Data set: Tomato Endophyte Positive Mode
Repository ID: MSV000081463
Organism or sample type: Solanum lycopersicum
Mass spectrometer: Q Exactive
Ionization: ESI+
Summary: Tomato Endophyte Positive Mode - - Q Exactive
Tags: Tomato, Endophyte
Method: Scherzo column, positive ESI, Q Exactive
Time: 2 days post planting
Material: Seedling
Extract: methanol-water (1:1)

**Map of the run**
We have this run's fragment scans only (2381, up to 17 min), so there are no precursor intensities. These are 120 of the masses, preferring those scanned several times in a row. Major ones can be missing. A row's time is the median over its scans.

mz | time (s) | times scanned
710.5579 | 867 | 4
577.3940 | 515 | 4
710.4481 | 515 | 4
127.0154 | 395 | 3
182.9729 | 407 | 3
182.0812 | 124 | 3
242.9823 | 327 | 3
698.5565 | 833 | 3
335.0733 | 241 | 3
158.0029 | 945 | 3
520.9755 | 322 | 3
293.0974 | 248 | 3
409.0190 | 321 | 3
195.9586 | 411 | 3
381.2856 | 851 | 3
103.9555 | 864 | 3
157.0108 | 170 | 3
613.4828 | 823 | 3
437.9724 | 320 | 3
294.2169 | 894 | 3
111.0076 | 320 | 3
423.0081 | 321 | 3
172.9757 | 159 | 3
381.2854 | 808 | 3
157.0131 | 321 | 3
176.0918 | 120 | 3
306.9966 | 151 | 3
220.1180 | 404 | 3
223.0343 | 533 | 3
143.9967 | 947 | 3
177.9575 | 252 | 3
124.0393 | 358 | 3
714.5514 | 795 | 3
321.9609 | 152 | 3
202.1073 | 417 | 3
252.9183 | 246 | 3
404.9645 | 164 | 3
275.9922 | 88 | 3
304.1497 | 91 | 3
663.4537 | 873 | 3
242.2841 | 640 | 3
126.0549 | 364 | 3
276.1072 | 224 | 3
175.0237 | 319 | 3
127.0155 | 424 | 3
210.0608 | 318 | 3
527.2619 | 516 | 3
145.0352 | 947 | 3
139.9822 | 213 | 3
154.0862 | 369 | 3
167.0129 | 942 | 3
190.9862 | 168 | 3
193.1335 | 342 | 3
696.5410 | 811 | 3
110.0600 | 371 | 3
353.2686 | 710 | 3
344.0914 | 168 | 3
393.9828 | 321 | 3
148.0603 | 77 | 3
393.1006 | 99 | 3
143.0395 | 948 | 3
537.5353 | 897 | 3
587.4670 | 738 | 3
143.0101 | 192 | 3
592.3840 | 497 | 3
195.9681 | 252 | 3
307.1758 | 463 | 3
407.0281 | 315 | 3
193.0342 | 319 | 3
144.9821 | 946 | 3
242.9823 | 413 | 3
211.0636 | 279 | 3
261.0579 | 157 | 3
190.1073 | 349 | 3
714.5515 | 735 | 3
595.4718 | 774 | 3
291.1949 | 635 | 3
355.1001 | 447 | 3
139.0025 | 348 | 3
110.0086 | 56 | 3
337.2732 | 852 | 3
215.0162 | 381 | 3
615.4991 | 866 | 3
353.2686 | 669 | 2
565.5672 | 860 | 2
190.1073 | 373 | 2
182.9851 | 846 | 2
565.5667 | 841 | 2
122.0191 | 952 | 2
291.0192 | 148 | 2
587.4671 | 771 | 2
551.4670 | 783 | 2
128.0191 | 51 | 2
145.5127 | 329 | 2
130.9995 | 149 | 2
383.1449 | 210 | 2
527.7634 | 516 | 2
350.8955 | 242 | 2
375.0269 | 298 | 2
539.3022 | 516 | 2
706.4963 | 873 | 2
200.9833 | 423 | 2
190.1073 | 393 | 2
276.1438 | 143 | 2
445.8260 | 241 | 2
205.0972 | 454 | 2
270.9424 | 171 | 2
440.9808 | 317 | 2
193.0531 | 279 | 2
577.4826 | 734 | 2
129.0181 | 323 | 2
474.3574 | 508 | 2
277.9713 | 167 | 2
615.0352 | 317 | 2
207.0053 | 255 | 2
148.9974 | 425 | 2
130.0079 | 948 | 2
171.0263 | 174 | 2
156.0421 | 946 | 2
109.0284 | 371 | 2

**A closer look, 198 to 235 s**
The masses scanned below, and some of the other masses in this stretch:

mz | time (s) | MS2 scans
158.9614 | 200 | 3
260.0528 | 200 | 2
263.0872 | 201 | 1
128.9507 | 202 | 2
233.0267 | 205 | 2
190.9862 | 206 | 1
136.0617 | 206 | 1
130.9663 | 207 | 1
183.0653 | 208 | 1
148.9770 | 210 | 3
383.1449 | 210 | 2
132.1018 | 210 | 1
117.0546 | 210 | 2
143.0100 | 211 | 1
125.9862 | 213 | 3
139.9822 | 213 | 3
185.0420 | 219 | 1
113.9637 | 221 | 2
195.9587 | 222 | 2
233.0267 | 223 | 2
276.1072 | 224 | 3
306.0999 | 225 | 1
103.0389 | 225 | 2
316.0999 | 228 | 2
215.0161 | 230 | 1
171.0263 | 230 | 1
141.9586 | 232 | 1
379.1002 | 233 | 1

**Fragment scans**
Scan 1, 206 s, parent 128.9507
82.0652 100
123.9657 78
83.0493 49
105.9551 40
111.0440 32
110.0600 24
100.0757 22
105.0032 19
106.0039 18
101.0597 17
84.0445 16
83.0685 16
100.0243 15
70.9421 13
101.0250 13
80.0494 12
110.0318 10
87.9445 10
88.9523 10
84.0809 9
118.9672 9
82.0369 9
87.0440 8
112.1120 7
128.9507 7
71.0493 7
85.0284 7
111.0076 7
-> No confident formula. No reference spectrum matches.

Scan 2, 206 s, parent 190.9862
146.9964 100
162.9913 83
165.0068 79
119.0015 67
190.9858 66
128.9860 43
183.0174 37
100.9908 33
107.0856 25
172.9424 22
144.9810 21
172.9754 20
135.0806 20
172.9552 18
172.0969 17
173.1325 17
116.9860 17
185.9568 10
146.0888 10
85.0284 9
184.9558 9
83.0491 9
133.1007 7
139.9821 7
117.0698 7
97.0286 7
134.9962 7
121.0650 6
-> Reads as calcium adduct ion (CaC4H7O6+).

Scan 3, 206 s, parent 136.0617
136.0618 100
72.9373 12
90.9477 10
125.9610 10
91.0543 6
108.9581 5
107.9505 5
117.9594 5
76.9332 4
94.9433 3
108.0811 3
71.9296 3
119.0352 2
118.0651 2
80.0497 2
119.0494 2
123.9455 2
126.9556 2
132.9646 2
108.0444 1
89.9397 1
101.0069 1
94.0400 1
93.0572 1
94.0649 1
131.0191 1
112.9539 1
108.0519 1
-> Tentative composition C5H6N5+.

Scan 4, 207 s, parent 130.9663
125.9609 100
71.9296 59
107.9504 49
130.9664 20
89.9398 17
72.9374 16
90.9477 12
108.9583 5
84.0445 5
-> Reads as inorganic or metal-containing ion.

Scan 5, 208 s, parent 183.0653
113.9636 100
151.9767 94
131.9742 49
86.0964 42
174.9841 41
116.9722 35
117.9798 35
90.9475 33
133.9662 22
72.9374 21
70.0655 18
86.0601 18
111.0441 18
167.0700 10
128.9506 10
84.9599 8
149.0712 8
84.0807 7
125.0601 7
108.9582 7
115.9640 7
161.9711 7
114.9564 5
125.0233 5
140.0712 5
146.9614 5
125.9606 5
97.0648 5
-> Fragments with one fitting formula: 125.0601 C7H9O2+, 125.0233 C6H5O3+, 111.0441 C6H7O2+, 97.0648 C6H9O+. No confident formula. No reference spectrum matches.

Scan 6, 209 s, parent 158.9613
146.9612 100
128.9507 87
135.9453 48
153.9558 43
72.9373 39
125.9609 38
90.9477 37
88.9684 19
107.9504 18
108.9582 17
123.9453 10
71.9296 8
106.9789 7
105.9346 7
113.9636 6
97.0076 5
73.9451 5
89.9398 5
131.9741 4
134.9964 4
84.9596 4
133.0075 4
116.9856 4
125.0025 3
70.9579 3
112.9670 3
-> Reads as salt cluster ion.

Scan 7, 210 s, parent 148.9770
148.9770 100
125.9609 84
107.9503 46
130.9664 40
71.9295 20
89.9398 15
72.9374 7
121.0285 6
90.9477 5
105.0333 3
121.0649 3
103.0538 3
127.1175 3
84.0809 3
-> Reads as iron adduct ion (FeC2H7NO3+).

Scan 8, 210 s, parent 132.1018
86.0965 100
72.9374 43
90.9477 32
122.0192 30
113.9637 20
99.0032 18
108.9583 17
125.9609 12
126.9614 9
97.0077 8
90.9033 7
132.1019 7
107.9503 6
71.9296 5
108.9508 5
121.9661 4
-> [M+H]+ of C6H13NO2; a weak lead is Leucine, CC(C)CC(N)C(=O)O or something close to it. Some main peaks are unassigned, so the spectrum may be mixed.

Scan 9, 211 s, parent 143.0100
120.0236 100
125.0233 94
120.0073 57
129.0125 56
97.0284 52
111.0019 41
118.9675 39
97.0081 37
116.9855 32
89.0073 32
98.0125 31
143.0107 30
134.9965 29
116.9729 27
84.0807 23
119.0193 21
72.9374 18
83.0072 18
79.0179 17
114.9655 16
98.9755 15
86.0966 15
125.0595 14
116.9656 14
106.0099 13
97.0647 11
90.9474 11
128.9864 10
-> Fragments with one fitting formula: 79.0179 C5H3O+. No confident formula. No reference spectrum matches.

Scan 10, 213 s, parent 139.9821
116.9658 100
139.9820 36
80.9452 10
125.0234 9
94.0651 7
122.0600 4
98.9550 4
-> Reads as inorganic or metal-containing ion.

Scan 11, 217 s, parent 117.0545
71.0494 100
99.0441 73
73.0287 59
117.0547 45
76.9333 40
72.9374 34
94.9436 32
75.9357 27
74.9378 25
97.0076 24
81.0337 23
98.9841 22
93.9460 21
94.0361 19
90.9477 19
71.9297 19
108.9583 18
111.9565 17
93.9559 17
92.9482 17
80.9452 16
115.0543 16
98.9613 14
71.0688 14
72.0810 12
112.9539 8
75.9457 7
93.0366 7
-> Ion C5H9O3+, likely [M+H]+ of C5H8O3; structure open.

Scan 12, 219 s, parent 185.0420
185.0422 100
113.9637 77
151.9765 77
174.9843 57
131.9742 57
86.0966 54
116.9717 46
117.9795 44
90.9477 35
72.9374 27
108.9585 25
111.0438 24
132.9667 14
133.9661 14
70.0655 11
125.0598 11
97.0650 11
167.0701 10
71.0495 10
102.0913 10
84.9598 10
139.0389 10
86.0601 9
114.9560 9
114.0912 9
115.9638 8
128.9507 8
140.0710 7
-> Fragments with one fitting formula: 71.0495 C4H7O+. No confident formula. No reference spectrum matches.

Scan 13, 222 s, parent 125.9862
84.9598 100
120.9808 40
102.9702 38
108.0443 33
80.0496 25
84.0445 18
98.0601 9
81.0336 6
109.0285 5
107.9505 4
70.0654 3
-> Reads as calcium adduct ion (CaC3H4NO2+).

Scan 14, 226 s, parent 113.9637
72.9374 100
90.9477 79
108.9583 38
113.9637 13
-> Reads as iron adduct ion (FeC2H4NO+).

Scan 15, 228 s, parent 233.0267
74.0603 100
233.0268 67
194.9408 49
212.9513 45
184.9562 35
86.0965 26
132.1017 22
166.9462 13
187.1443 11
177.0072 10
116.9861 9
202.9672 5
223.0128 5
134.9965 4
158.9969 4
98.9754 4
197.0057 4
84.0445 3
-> Reads as calcium adduct ion (CaC6H13N2O3S+).

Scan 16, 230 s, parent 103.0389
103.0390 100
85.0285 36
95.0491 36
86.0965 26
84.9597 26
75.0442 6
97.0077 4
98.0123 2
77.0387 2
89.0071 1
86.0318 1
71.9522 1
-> Mass differences fit H2O to 85.0285, CO to 75.0442. Fragments with one fitting formula: 85.0285 C4H5O2+, 75.0442 C3H7O2+. No confident formula. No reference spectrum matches.

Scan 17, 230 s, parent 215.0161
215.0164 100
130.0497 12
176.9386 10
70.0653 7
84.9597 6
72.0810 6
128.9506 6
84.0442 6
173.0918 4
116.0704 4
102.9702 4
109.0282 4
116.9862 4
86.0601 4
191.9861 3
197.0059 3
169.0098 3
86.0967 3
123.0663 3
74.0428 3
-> Reads as inorganic or metal-containing ion. A better scan would help confirm this.

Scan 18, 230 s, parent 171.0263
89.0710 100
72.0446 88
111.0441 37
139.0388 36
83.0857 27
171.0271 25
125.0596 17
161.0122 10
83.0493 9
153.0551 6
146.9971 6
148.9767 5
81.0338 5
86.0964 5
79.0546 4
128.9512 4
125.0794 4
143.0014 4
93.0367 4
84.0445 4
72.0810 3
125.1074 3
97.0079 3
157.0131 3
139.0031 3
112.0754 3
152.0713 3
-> Tentative composition C5H8NaO5+. A better scan would help confirm this. Some main peaks are unassigned, so the spectrum may be mixed.

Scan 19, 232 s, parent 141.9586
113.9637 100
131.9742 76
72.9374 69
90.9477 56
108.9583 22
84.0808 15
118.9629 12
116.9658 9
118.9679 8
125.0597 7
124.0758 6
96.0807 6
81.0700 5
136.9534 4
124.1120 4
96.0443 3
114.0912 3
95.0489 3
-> Reads as inorganic or metal-containing ion.

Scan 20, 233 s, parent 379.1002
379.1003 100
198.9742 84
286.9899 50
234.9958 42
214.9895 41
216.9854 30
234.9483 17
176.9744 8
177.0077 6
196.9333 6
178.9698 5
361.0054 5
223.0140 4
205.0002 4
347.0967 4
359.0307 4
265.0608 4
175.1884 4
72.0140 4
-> Tentative composition C13H24KO10+. This ion alone may not settle the call. Some main peaks are unassigned, so the spectrum may be mixed.

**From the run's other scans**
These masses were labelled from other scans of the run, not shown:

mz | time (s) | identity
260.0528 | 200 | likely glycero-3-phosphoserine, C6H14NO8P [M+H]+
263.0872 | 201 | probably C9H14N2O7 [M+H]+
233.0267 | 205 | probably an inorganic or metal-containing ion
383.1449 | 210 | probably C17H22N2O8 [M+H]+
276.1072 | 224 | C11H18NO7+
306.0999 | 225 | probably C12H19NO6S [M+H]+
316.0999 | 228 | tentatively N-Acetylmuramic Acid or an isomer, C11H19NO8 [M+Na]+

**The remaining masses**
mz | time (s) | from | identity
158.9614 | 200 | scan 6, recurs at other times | probably a salt cluster ion (perhaps background, or a peak's tail)
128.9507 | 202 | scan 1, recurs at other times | not assigned (perhaps background, or a peak's tail)
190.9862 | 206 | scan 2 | probably a calcium adduct ion
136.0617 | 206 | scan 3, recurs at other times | tentatively C5H6N5+ (perhaps background, or a peak's tail)
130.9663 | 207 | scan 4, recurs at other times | probably an inorganic or metal-containing ion (perhaps background, or a peak's tail)
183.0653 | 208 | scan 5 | not assigned
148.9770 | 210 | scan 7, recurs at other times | probably an iron adduct ion (perhaps background, or a peak's tail)
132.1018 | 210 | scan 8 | tentatively Leucine or an isomer, C6H13NO2 [M+H]+ (the spectrum may be mixed)
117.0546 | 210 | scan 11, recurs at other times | probably C5H8O3 [M+H]+ (perhaps background, or a peak's tail)
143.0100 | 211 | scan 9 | not assigned
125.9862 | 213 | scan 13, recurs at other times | probably a calcium adduct ion (perhaps background, or a peak's tail)
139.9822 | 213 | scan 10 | probably an inorganic or metal-containing ion
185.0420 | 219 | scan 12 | not assigned
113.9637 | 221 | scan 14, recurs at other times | probably an iron adduct ion (perhaps background, or a peak's tail)
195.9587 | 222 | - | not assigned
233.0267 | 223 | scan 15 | probably a calcium adduct ion
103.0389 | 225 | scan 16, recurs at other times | not assigned (perhaps background, or a peak's tail)
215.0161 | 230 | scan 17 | probably an inorganic or metal-containing ion
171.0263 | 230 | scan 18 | tentatively C5H8NaO5+ (the spectrum may be mixed)
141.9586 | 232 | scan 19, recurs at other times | probably an inorganic or metal-containing ion (perhaps background, or a peak's tail)
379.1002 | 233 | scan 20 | tentatively C13H24KO10+ (the spectrum may be mixed)